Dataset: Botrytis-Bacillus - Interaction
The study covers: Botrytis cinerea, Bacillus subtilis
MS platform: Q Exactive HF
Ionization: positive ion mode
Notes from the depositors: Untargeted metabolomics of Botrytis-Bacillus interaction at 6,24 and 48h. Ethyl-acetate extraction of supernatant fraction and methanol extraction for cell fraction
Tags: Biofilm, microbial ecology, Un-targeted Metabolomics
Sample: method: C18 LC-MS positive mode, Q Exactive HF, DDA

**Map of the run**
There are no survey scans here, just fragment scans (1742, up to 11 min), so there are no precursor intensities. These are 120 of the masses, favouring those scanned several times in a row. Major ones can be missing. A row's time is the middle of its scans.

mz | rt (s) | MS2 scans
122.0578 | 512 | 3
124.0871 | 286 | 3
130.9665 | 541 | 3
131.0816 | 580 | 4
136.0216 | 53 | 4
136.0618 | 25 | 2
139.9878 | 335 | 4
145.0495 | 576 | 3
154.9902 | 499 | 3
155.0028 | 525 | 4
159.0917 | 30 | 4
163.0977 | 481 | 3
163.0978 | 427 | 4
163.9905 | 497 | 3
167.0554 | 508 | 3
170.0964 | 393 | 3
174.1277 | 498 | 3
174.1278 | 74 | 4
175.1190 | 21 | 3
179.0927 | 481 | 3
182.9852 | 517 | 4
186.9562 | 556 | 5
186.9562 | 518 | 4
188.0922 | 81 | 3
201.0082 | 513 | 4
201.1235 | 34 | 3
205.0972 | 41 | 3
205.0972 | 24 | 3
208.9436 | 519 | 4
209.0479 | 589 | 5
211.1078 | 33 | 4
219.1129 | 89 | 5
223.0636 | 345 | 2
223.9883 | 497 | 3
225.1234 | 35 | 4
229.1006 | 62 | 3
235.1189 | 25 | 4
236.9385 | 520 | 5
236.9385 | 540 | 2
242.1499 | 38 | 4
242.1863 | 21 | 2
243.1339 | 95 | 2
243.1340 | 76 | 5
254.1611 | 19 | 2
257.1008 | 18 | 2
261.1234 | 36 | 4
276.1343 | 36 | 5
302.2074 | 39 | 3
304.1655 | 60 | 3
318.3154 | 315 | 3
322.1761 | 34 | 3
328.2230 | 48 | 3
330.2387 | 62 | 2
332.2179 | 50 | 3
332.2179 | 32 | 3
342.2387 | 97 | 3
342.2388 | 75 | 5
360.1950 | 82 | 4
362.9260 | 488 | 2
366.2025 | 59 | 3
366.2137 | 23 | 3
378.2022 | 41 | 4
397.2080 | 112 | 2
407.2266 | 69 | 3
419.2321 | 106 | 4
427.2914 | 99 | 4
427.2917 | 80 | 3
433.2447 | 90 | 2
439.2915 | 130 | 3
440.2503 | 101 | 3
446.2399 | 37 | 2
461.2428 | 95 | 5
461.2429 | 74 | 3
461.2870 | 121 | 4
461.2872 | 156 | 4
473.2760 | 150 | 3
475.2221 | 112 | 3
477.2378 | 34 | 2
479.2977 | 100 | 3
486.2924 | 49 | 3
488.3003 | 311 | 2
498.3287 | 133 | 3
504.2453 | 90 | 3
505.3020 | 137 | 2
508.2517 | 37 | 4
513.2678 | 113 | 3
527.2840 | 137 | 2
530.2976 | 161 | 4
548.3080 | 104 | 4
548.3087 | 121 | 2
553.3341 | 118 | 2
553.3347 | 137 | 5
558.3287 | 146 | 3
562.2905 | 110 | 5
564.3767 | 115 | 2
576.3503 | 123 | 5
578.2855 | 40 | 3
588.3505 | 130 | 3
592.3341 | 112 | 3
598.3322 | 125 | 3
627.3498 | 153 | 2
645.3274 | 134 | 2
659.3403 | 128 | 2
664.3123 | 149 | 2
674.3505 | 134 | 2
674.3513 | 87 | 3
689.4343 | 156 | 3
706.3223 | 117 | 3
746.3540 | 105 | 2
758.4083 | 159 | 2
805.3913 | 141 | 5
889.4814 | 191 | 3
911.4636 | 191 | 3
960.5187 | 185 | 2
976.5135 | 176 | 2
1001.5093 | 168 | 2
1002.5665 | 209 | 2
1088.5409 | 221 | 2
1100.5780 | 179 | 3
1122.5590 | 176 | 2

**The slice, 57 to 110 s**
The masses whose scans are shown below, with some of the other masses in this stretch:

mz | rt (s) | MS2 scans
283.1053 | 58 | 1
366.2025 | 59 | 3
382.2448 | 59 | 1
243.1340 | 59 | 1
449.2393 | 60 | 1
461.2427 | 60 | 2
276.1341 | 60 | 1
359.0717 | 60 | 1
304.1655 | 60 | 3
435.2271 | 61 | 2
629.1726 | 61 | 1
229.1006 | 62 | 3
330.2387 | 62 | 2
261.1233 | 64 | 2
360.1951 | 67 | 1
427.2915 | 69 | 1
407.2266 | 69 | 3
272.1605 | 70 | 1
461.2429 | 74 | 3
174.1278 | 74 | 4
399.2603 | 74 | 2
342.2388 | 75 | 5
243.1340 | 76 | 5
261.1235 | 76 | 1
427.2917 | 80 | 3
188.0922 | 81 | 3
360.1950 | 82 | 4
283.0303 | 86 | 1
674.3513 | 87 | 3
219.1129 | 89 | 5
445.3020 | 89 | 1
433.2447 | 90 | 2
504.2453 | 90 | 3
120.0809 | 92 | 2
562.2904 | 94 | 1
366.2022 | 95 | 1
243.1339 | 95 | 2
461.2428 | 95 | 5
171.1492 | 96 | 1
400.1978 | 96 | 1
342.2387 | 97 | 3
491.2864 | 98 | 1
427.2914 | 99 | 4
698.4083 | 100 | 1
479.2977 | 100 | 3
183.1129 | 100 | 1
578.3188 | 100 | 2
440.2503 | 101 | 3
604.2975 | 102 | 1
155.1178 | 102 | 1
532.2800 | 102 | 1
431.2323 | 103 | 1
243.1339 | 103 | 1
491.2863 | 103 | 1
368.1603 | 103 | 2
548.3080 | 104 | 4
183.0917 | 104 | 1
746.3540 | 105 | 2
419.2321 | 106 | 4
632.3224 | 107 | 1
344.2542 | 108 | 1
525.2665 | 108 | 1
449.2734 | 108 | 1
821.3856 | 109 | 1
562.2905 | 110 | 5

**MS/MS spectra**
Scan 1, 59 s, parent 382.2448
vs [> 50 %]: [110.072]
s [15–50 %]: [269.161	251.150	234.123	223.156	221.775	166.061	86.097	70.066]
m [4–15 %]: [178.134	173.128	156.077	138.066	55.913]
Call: Likely formula C18H31N5O4 ([M+H]+, ion C18H32N5O4+). Estimated probability 0.97.
Chance of each structure for C18H31N5O4 [M+H]+:
CC(C)CC(N)C(=O)NC(Cc1cnc[nH]1)C(=O)NC(CC(C)C)C(=O)O (0.15)
CCC(C)C(NC(=O)C(Cc1cnc[nH]1)NC(=O)C(N)CC(C)C)C(=O)O (0.09)
CCC(C)C(N)C(=O)NC(Cc1cnc[nH]1)C(=O)NC(CC(C)C)C(=O)O (0.05)
CCC(C)C(N)C(=O)NC(Cc1cnc[nH]1)C(=O)NC(C(=O)O)C(C)CC (0.04)
something else (0.67)
Peak assignments:
m/z 269.161 C12H21N4O3+
m/z 251.150 C12H19N4O2+
m/z 234.123 C12H16N3O2+
m/z 223.156 C11H19N4O+
m/z 178.134 C10H16N3+
m/z 166.061 C7H8N3O2+
m/z 156.077 C6H10N3O2+
m/z 138.066 C6H8N3O+
m/z 110.072 C5H8N3+
m/z 86.097 C5H12N+
m/z 70.066 C4H8N+

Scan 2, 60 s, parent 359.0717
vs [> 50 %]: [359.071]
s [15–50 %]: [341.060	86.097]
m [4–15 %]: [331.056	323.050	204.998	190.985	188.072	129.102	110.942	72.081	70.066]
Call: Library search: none. No confident formula. Low-mass fragments fit 86.097 C5H12N+, 70.066 C4H8N+. Possible markers: 86.097 (leucine or isoleucine immonium), 70.066 (proline immonium).

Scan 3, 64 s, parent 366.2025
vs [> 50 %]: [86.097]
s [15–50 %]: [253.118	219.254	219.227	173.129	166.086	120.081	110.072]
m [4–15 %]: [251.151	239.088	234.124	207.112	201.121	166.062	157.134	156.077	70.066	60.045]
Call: Tentatively Leu-Ser-Phe, CC(C)CC(N)C(=O)NC(CO)C(=O)NC(Cc1ccccc1)C(=O)O or a related isomer (C18H27N3O5, [M+H]+). Estimated probability 0.52.
Chance of each structure for C18H27N3O5 [M+H]+:
Leu-Ser-Phe, CC(C)CC(N)C(=O)NC(CO)C(=O)NC(Cc1ccccc1)C(=O)O (0.32)
Ile-Ser-Phe, CCC(C)C(N)C(=O)NC(CO)C(=O)NC(Cc1ccccc1)C(=O)O (0.10)
something else (0.58)
Peak assignments:
m/z 234.124 C12H16N3O2+
m/z 207.112 C11H15N2O2+
m/z 173.129 C8H17N2O2+
m/z 166.086 C9H12NO2+
m/z 166.062 C7H8N3O2+
m/z 157.134 C8H17N2O+
m/z 156.077 C6H10N3O2+
m/z 120.081 C8H10N+
m/z 110.072 C5H8N3+
m/z 86.097 C5H12N+
m/z 70.066 C4H8N+
m/z 60.045 C2H6NO+

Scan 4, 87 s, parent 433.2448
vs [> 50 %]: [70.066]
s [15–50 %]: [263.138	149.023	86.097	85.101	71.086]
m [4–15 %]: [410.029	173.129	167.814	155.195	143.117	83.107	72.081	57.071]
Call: Tentatively CC(N)C(=O)NC(C(=O)N1CCCC1C(=O)NC(Cc1ccccc1)C(=O)O)C(C)C or a related isomer (C22H32N4O5, [M+H]+). Estimated probability 0.52.
Chance of each structure for C22H32N4O5 [M+H]+:
CC(N)C(=O)NC(C(=O)N1CCCC1C(=O)NC(Cc1ccccc1)C(=O)O)C(C)C (0.25)
CCC(C)C(NC(=O)CN)C(=O)N1CCCC1C(=O)NC(Cc1ccccc1)C(=O)O (in silico) (0.04)
something else (0.71)
Peak assignments:
m/z 173.129 C8H17N2O2+
m/z 149.023 C8H5O3+
m/z 143.117 C7H15N2O+
m/z 86.097 C5H12N+
m/z 85.101 C6H13+
m/z 72.081 C4H10N+
m/z 71.086 C5H11+
m/z 70.066 C4H8N+
m/z 57.071 C4H9+

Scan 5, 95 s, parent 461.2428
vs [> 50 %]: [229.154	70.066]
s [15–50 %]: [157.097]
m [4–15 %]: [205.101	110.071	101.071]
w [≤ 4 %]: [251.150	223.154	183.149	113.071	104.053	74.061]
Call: Composition C20H37N4O6S+; not identified further. Estimated probability 1.00.
Peak assignments:
m/z 229.154 C11H21N2O3+
m/z 157.097 C7H13N2O2+
m/z 110.071 C5H8N3+
m/z 101.071 C4H9N2O+
m/z 70.066 C4H8N+

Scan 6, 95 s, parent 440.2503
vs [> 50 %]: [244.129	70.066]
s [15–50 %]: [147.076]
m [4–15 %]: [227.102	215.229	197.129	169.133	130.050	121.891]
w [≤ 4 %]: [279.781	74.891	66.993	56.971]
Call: Likely formula C20H33N5O6 ([M+H]+, ion C20H34N5O6+). Estimated probability 1.00. Class: Polypeptides.
Chance of each structure for C20H33N5O6 [M+H]+:
CC(C)C(NC(=O)C1CCCN1)C(=O)N1CCCC1C(=O)NC(CCC(N)=O)C(=O)O (in silico) (0.22)
something else (0.78)
Peak assignments:
m/z 244.129 C10H18N3O4+
m/z 227.102 C10H15N2O4+
m/z 197.129 C10H17N2O2+
m/z 169.133 C9H17N2O+
m/z 147.076 C5H11N2O3+
m/z 130.050 C5H8NO3+
m/z 70.066 C4H8N+

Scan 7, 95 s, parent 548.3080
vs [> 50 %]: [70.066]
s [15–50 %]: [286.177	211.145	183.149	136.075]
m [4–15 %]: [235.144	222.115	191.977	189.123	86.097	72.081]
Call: Composition C27H42N5O7+; not identified further. Estimated probability 1.00. Class: Polypeptides.
Peak assignments:
m/z 286.177 C13H24N3O4+
m/z 235.144 C13H19N2O2+
m/z 211.145 C11H19N2O2+
m/z 189.123 C8H17N2O3+
m/z 183.149 C10H19N2O+
m/z 136.075 C8H10NO+
m/z 86.097 C5H12N+
m/z 72.081 C4H10N+
m/z 70.066 C4H8N+

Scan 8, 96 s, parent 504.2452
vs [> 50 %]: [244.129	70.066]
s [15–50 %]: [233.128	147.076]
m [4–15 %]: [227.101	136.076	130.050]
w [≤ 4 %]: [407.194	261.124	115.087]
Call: Composition C24H34N5O7+; not identified further. Estimated probability 1.00.
Peak assignments:
m/z 244.129 C10H18N3O4+
m/z 233.128 C13H17N2O2+
m/z 147.076 C5H11N2O3+
m/z 136.076 C8H10NO+
m/z 130.050 C5H8NO3+
m/z 70.066 C4H8N+

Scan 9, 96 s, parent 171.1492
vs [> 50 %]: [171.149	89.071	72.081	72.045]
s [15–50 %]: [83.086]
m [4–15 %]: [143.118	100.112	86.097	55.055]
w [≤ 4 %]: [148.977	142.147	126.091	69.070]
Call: Likely formula C9H18N2O ([M+H]+, ion C9H19N2O+). Estimated probability 0.97.
Peak assignments:
m/z 171.149 C9H19N2O+ precursor
m/z 143.118 C7H15N2O+ (loss of C2H4)
m/z 100.112 C6H14N+ (loss of C3H5NO)
m/z 89.071 C3H9N2O+ (loss of C6H10)
m/z 86.097 C5H12N+ (loss of C4H7NO)
m/z 83.086 C6H11+ (loss of C3H8N2O)
m/z 72.081 C4H10N+ (loss of C5H9NO)
m/z 72.045 C3H6NO+ (loss of C6H13N)
m/z 55.055 C4H7+

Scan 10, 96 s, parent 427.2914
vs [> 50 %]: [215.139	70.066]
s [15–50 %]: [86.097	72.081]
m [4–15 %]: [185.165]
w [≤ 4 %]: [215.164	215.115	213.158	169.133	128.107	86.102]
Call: Likely formula C21H38N4O5 ([M+H]+, ion C21H39N4O5+). Estimated probability 1.00.
Chance of each structure for C21H38N4O5 [M+H]+:
CC(C)CC(NC(=O)C(N)C(C)C)C(=O)N1CCCC1C(=O)NC(C(=O)O)C(C)C (0.15)
CCC(C)C(NC(=O)C(N)C(C)C)C(=O)N1CCCC1C(=O)NC(C(=O)O)C(C)C (in silico) (0.07)
something else (0.78)
Peak assignments:
m/z 215.139 C10H19N2O3+
m/z 185.165 C10H21N2O+
m/z 86.097 C5H12N+
m/z 72.081 C4H10N+
m/z 70.066 C4H8N+

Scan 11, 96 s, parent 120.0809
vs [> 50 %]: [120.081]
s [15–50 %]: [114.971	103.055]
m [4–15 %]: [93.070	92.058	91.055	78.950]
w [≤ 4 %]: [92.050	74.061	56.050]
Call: Composition C8H10N+; not identified further. Estimated probability 1.00.
Peak assignments:
m/z 120.081 C8H10N+ precursor
m/z 103.055 C8H7+ (loss of NH3)
m/z 93.070 C7H9+ (loss of HCN)
m/z 92.050 C6H6N+ (loss of C2H4)
m/z 91.055 C7H7+ (loss of CH3N)
m/z 56.050 C3H6N+ (loss of C5H4)

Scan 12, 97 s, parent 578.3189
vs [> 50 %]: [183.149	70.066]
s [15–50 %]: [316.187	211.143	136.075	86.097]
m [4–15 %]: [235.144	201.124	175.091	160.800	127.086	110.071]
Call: Likely formula C28H43N5O8 ([M+H]+, ion C28H44N5O8+). Estimated probability 0.98.
Peak assignments:
m/z 316.187 C14H26N3O5+
m/z 235.144 C13H19N2O2+
m/z 211.143 C9H17N5O+•
m/z 201.124 C9H17N2O3+
m/z 183.149 C10H19N2O+
m/z 136.075 C8H10NO+
m/z 127.086 C6H11N2O+
m/z 110.071 C5H8N3+
m/z 86.097 C5H12N+
m/z 70.066 C4H8N+

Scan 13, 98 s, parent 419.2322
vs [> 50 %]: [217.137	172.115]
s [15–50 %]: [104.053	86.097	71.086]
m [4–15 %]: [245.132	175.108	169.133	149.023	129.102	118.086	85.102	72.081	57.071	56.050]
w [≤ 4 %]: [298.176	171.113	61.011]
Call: Likely formula C18H34N4O5S ([M+H]+, ion C18H35N4O5S+). Estimated probability 0.99.
Chance of each structure for C18H34N4O5S [M+H]+:
CSCCC(N)C(=O)NC(CC(C)C)C(=O)NCC(=O)NC(C(=O)O)C(C)C (in silico) (0.07)
CCC(C)C(NC(=O)C(N)CCSC)C(=O)NCC(=O)NC(C(=O)O)C(C)C (in silico) (0.05)
something else (0.88)
Peak assignments:
m/z 245.132 C11H21N2O2S+
m/z 217.137 C10H21N2OS+
m/z 175.108 C7H15N2O3+
m/z 172.115 C9H18NS+
m/z 169.133 C9H17N2O+
m/z 149.023 C8H5O3+
m/z 129.102 C6H13N2O+
m/z 118.086 C5H12NO2+
m/z 104.053 C4H10NS+
m/z 86.097 C5H12N+
m/z 85.102 C6H13+
m/z 72.081 C4H10N+
m/z 71.086 C5H11+
m/z 57.071 C4H9+
m/z 56.050 C3H6N+

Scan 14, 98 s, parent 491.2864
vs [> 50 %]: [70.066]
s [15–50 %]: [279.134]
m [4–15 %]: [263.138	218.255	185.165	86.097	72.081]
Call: Likely formula C25H38N4O6 ([M+H]+, ion C25H39N4O6+). Estimated probability 0.97.
Peak assignments:
m/z 279.134 C14H19N2O4+
m/z 185.165 C10H21N2O+
m/z 86.097 C5H12N+
m/z 72.081 C4H10N+
m/z 70.066 C4H8N+

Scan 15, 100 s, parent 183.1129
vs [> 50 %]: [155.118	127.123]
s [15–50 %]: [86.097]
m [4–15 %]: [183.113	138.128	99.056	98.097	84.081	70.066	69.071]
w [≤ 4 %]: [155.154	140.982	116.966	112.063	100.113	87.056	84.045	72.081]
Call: Composition C9H15N2O2+; not identified further. Estimated probability 0.97.
Chance of each structure for C9H14N2O2 [M+H]+:
Cyclo(dehydroala-Leu), C=C1NC(=O)C(CC(C)C)NC1=O (0.22)
Cyclo-(dehydroAla-Ile), C=C1NC(=O)C(C(C)CC)NC1=O (0.04)
something else (0.74)
Peak assignments:
m/z 183.113 C9H15N2O2+ precursor
m/z 155.118 C8H15N2O+ (loss of CO)
m/z 127.123 C7H15N2+ (loss of C2O2)
m/z 99.056 C4H7N2O+ (loss of C5H8O)
m/z 98.097 C6H12N+ (loss of C3H3NO2)
m/z 86.097 C5H12N+ (loss of C4H3NO2)
m/z 84.081 C5H10N+ (loss of C4H5NO2)
m/z 70.066 C4H8N+
m/z 69.071 C5H9+

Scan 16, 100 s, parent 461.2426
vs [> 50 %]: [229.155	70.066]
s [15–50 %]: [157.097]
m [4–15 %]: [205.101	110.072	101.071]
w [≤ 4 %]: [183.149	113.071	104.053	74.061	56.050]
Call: Composition C20H37N4O6S+; not identified further. Estimated probability 1.00. Class: Carboxylic acids and derivatives.
Peak assignments:
m/z 229.155 C11H21N2O3+
m/z 157.097 C7H13N2O2+
m/z 110.072 C5H8N3+
m/z 101.071 C4H9N2O+
m/z 70.066 C4H8N+

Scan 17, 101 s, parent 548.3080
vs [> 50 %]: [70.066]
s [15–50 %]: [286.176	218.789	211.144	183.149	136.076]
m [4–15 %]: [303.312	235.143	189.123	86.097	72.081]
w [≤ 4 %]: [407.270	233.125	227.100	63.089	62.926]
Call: Likely formula C27H41N5O7 ([M+H]+, ion C27H42N5O7+). Estimated probability 0.98. Class: Polypeptides.
Chance of each structure for C27H41N5O7 [M+H]+:
CC(C)CC(NC(=O)C1CCCN1C(=O)C(NC(=O)C(N)Cc1ccc(O)cc1)C(C)C)C(=O)NCC(=O)O (in silico) (0.07)
CCC(C)C(NC(=O)C1CCCN1C(=O)C(NC(=O)C(N)Cc1ccc(O)cc1)C(C)C)C(=O)NCC(=O)O (in silico) (0.04)
something else (0.89)
Peak assignments:
m/z 286.176 C13H24N3O4+
m/z 211.144 C11H19N2O2+
m/z 183.149 C10H19N2O+
m/z 136.076 C8H10NO+
m/z 86.097 C5H12N+
m/z 72.081 C4H10N+
m/z 70.066 C4H8N+

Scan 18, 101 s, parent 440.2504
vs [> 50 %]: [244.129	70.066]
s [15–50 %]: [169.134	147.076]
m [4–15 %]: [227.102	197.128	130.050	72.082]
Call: Likely formula C20H33N5O6 ([M+H]+, ion C20H34N5O6+). Estimated probability 1.00.
Chance of each structure for C20H33N5O6 [M+H]+:
CC(C)C(NC(=O)C1CCCN1)C(=O)N1CCCC1C(=O)NC(CCC(N)=O)C(=O)O (in silico) (0.22)
something else (0.78)
Peak assignments:
m/z 244.129 C10H18N3O4+
m/z 227.102 C10H15N2O4+
m/z 197.128 C10H17N2O2+
m/z 169.134 C9H17N2O+
m/z 147.076 C5H11N2O3+
m/z 130.050 C5H8NO3+
m/z 72.082 C4H10N+
m/z 70.066 C4H8N+

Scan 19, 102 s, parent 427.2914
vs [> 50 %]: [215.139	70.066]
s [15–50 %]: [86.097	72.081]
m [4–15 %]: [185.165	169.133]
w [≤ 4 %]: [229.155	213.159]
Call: Likely formula C21H38N4O5 ([M+H]+, ion C21H39N4O5+). Estimated probability 1.00.
Chance of each structure for C21H38N4O5 [M+H]+:
CC(C)CC(NC(=O)C(N)C(C)C)C(=O)N1CCCC1C(=O)NC(C(=O)O)C(C)C (0.15)
CCC(C)C(NC(=O)C(N)C(C)C)C(=O)N1CCCC1C(=O)NC(C(=O)O)C(C)C (in silico) (0.07)
something else (0.78)
Peak assignments:
m/z 215.139 C10H19N2O3+
m/z 185.165 C10H21N2O+
m/z 169.133 C9H17N2O+
m/z 86.097 C5H12N+
m/z 72.081 C4H10N+
m/z 70.066 C4H8N+

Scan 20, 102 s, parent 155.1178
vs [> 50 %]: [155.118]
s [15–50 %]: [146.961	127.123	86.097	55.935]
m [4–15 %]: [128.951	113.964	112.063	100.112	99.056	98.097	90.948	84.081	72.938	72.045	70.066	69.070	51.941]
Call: Ion formula probably C8H15N2O+. Estimated probability 0.78.
Peak assignments:
m/z 155.118 C8H15N2O+ precursor
m/z 127.123 C7H15N2+ (loss of CO)
m/z 100.112 C6H14N+ (loss of C2HNO)
m/z 99.056 C4H7N2O+ (loss of C4H8)
m/z 98.097 C6H12N+ (loss of C2H3NO)
m/z 86.097 C5H12N+ (loss of C3H3NO)
m/z 84.081 C5H10N+ (loss of C3H5NO)
m/z 72.045 C3H6NO+ (loss of C5H9N)
m/z 70.066 C4H8N+ (loss of C4H7NO)
m/z 69.070 C5H9+ (loss of C3H6N2O)

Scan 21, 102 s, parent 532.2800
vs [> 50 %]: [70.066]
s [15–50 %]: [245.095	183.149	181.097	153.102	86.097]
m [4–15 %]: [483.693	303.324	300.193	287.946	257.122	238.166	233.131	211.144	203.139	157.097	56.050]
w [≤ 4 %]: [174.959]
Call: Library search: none. No confident formula. Low-mass fragments fit 157.097 C7H13N2O2+, 153.102 C8H13N2O+, 86.097 C5H12N+, 70.066 C4H8N+. Possible markers: 86.097 (leucine or isoleucine immonium), 70.066 (proline immonium).

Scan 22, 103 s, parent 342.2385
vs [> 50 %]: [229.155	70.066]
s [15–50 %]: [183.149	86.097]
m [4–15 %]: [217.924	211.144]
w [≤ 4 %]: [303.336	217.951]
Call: diprotin A, C17H31N3O4, [M+H]+, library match (level 2). SMILES CCC(C)C(N)C(=O)N1CCCC1C(=O)NC(C(=O)O)C(C)CC A positional isomer or stereoisomer could give the same spectrum.
Peak assignments:
m/z 229.155 C11H21N2O3+
m/z 211.144 C11H19N2O2+
m/z 183.149 C10H19N2O+
m/z 86.097 C5H12N+
m/z 70.066 C4H8N+

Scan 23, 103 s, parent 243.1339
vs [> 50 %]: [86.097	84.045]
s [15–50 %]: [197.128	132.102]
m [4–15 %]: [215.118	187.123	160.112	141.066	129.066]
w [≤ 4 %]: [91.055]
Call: Composition C11H19N2O4+; not identified further. Estimated probability 1.00.
Peak assignments:
m/z 197.128 C10H17N2O2+ (loss of CH2O2)
m/z 141.066 C6H9N2O2+
m/z 132.102 C6H14NO2+
m/z 129.066 C5H9N2O2+
m/z 86.097 C5H12N+
m/z 84.045 C4H6NO+

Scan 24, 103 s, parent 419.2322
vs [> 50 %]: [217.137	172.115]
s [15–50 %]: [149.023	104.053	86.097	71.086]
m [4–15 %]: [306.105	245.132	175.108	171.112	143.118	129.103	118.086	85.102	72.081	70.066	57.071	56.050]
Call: Likely formula C18H34N4O5S ([M+H]+, ion C18H35N4O5S+). Estimated probability 0.98.
Chance of each structure for C18H34N4O5S [M+H]+:
CSCCC(N)C(=O)NC(CC(C)C)C(=O)NCC(=O)NC(C(=O)O)C(C)C (in silico) (0.07)
CCC(C)C(NC(=O)C(N)CCSC)C(=O)NCC(=O)NC(C(=O)O)C(C)C (in silico) (0.05)
something else (0.88)
Peak assignments:
m/z 245.132 C11H21N2O2S+
m/z 217.137 C10H21N2OS+
m/z 175.108 C7H15N2O3+
m/z 172.115 C9H18NS+
m/z 149.023 C8H5O3+
m/z 143.118 C7H15N2O+
m/z 129.103 C6H13N2O+
m/z 118.086 C5H12NO2+
m/z 104.053 C4H10NS+
m/z 86.097 C5H12N+
m/z 85.102 C6H13+
m/z 72.081 C4H10N+
m/z 71.086 C5H11+
m/z 70.066 C4H8N+
m/z 57.071 C4H9+
m/z 56.050 C3H6N+

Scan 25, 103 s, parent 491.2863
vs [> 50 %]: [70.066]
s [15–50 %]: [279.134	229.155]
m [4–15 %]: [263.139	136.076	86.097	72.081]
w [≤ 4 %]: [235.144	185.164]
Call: Likely formula C25H38N4O6 ([M+H]+, ion C25H39N4O6+). Estimated probability 0.99.
Chance of each structure for C25H38N4O6 [M+H]+:
CC(C)CC(NC(=O)C(N)C(C)C)C(=O)N1CCCC1C(=O)NC(Cc1ccc(O)cc1)C(=O)O (in silico) (0.07)
CCC(C)C(NC(=O)C(N)C(C)C)C(=O)N1CCCC1C(=O)NC(Cc1ccc(O)cc1)C(=O)O (in silico) (0.05)
something else (0.88)
Peak assignments:
m/z 279.134 C14H19N2O4+
m/z 263.139 C14H19N2O3+
m/z 229.155 C11H21N2O3+
m/z 136.076 C8H10NO+
m/z 86.097 C5H12N+
m/z 72.081 C4H10N+
m/z 70.066 C4H8N+

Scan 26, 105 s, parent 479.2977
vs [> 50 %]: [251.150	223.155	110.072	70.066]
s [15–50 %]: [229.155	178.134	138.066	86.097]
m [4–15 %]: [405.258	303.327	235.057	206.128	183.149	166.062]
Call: Likely formula C23H38N6O5 ([M+H]+, ion C23H39N6O5+). Estimated probability 0.98.
Chance of each structure for C23H38N6O5 [M+H]+:
CC(C)CC(NC(=O)C1CCCN1C(=O)C(CC(C)C)NC(=O)C(N)Cc1cnc[nH]1)C(=O)O (in silico) (0.08)
CCC(C)C(NC(=O)C1CCCN1C(=O)C(NC(=O)C(N)Cc1cnc[nH]1)C(C)CC)C(=O)O (in silico) (0.03)
CCC(C)C(NC(=O)C1CCCN1C(=O)C(CC(C)C)NC(=O)C(N)Cc1cnc[nH]1)C(=O)O (in silico) (0.03)
CCC(C)C(NC(=O)C(N)Cc1cnc[nH]1)C(=O)N1CCCC1C(=O)NC(CC(C)C)C(=O)O (in silico) (0.03)
something else (0.83)
Peak assignments:
m/z 251.150 C12H19N4O2+
m/z 235.057 C8H7N6O3+
m/z 229.155 C11H21N2O3+
m/z 223.155 C11H19N4O+
m/z 183.149 C10H19N2O+
m/z 178.134 C10H16N3+
m/z 166.062 C7H8N3O2+
m/z 138.066 C6H8N3O+
m/z 110.072 C5H8N3+
m/z 86.097 C5H12N+
m/z 70.066 C4H8N+

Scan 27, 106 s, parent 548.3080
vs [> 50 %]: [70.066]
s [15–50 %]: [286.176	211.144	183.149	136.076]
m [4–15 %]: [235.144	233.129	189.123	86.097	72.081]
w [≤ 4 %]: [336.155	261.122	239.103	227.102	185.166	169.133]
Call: Likely formula C27H41N5O7 ([M+H]+, ion C27H42N5O7+). Estimated probability 0.99.
Chance of each structure for C27H41N5O7 [M+H]+:
CC(C)CC(NC(=O)C1CCCN1C(=O)C(NC(=O)C(N)Cc1ccc(O)cc1)C(C)C)C(=O)NCC(=O)O (in silico) (0.07)
CCC(C)C(NC(=O)C1CCCN1C(=O)C(NC(=O)C(N)Cc1ccc(O)cc1)C(C)C)C(=O)NCC(=O)O (in silico) (0.04)
something else (0.89)
Peak assignments:
m/z 286.176 C13H24N3O4+
m/z 235.144 C13H19N2O2+
m/z 233.129 C13H17N2O2+
m/z 211.144 C11H19N2O2+
m/z 189.123 C8H17N2O3+
m/z 183.149 C10H19N2O+
m/z 136.076 C8H10NO+
m/z 86.097 C5H12N+
m/z 72.081 C4H10N+
m/z 70.066 C4H8N+

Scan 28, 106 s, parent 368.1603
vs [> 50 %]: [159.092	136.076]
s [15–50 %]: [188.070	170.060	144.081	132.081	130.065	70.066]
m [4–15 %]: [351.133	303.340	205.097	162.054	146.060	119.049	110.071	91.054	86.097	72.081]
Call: Level 3: related to the [M+H]+ ion of Trp-Phe, NC(Cc1c[nH]c2ccccc12)C(=O)NC(Cc1ccccc1)C(=O)O, with +O (+15.9949 Da). 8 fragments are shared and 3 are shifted. Formula C20H21N3O4, [M+H]+. The link is tentative.
Peak assignments:
m/z 188.070 C11H10NO2+
m/z 170.060 C11H8NO+
m/z 162.054 C9H8NO2+
m/z 159.092 C10H11N2+
m/z 146.060 C9H8NO+
m/z 144.081 C10H10N+
m/z 136.076 C8H10NO+
m/z 132.081 C9H10N+
m/z 130.065 C9H8N+
m/z 119.049 C8H7O+

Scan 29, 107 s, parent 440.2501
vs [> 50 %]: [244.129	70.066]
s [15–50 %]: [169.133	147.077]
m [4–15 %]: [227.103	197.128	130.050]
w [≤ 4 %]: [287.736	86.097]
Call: Likely formula C20H33N5O6 ([M+H]+, ion C20H34N5O6+). Estimated probability 1.00.
Chance of each structure for C20H33N5O6 [M+H]+:
CC(C)C(NC(=O)C1CCCN1)C(=O)N1CCCC1C(=O)NC(CCC(N)=O)C(=O)O (in silico) (0.22)
something else (0.78)
Peak assignments:
m/z 244.129 C10H18N3O4+
m/z 227.103 C10H15N2O4+
m/z 197.128 C10H17N2O2+
m/z 169.133 C9H17N2O+
m/z 147.077 C5H11N2O3+
m/z 130.050 C5H8NO3+
m/z 70.066 C4H8N+

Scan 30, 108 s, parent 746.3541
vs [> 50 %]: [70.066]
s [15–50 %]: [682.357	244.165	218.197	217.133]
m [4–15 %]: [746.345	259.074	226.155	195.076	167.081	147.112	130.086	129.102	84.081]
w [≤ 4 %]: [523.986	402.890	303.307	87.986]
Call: Likely formula C35H51N7O9S ([M+H]+, ion C35H52N7O9S+). Estimated probability 0.96.
Chance of each structure for C35H51N7O9S [M+H]+:
CS(=O)CCC(NC(=O)C1CCC(=O)N1)C(=O)N1CCCC1C(=O)NC(Cc1ccccc1)C(=O)N1CCCC1C(=O)NC(CCCCN)C(=O)O (in silico) (0.20)
something else (0.80)
Peak assignments:
m/z 682.357 C34H48N7O8+ (loss of CH4OS)
m/z 244.165 C11H22N3O3+
m/z 226.155 C11H20N3O2+
m/z 217.133 C13H17N2O+
m/z 195.076 C9H11N2O3+
m/z 167.081 C8H11N2O2+
m/z 147.112 C6H15N2O2+
m/z 130.086 C6H12NO2+
m/z 129.102 C6H13N2O+
m/z 84.081 C5H10N+
m/z 70.066 C4H8N+

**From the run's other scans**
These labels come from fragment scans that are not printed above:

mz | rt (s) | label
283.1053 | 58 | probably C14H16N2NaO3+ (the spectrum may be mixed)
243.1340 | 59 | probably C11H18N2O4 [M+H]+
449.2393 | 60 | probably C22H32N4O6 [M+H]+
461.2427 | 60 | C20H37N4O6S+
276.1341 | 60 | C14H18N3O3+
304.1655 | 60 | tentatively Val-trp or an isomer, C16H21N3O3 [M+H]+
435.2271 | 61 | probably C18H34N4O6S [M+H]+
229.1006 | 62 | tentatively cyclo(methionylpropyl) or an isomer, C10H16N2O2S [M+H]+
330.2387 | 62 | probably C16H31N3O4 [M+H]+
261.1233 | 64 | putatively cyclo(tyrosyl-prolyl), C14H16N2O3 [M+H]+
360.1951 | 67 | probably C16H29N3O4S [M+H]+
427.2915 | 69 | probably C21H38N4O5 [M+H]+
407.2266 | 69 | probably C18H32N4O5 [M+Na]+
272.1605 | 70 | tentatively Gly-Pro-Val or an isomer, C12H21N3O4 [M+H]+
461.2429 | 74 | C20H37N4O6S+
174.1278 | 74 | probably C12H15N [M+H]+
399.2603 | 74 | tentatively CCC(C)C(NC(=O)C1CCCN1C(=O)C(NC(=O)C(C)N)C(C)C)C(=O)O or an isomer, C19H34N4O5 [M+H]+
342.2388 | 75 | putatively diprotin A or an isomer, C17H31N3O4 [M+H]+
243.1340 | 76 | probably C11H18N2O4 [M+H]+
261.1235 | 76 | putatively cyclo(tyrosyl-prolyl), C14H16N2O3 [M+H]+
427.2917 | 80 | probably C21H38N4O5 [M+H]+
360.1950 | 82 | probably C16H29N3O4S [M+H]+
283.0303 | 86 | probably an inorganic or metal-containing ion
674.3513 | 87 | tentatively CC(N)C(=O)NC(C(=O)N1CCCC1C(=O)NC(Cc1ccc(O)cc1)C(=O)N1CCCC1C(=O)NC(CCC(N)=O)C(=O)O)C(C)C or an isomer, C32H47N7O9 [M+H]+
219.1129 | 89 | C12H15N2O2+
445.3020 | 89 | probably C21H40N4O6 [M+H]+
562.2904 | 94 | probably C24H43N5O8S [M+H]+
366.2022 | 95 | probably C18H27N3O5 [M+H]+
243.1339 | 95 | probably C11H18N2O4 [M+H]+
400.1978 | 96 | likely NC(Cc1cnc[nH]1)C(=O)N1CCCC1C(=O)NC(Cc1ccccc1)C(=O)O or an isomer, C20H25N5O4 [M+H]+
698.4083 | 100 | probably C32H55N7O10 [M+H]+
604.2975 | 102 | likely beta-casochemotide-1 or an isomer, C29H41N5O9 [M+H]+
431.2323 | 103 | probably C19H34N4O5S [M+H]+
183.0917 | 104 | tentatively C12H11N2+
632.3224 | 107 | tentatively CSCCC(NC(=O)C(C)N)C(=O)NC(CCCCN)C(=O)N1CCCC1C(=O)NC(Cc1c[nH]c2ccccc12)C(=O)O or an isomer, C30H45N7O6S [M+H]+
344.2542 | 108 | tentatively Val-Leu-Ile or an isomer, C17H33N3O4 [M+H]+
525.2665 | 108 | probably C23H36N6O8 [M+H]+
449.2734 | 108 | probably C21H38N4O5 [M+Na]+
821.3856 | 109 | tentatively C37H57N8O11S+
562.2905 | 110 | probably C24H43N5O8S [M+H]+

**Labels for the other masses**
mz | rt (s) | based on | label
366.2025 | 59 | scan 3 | tentatively Leu-Ser-Phe or an isomer, C18H27N3O5 [M+H]+
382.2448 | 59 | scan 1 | probably C18H31N5O4 [M+H]+
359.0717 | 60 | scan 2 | unassigned
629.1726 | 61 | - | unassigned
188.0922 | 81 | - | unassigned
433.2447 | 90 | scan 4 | tentatively CC(N)C(=O)NC(C(=O)N1CCCC1C(=O)NC(Cc1ccccc1)C(=O)O)C(C)C or an isomer, C22H32N4O5 [M+H]+
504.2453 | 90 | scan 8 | C24H34N5O7+
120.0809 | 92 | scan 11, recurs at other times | C8H10N+ (perhaps background, or a peak's tail)
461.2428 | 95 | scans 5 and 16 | C20H37N4O6S+
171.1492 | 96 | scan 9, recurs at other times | probably C9H18N2O [M+H]+ (perhaps background, or a peak's tail)
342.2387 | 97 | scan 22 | putatively diprotin A or an isomer, C17H31N3O4 [M+H]+
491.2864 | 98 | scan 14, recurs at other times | probably C25H38N4O6 [M+H]+ (perhaps background, or a peak's tail)
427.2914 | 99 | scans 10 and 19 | probably C21H38N4O5 [M+H]+
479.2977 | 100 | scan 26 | probably C23H38N6O5 [M+H]+
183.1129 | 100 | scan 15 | C9H15N2O2+
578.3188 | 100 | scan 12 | probably C28H43N5O8 [M+H]+
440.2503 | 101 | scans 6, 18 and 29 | probably C20H33N5O6 [M+H]+
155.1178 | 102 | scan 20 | tentatively C8H15N2O+
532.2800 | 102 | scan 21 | unassigned
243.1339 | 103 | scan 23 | C11H19N2O4+
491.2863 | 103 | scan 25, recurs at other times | probably C25H38N4O6 [M+H]+ (perhaps background, or a peak's tail)
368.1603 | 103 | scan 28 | probably C20H21N3O4 [M+H]+
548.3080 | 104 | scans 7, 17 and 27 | probably C27H41N5O7 [M+H]+
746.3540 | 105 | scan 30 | probably C35H51N7O9S [M+H]+
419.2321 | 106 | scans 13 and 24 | probably C18H34N4O5S [M+H]+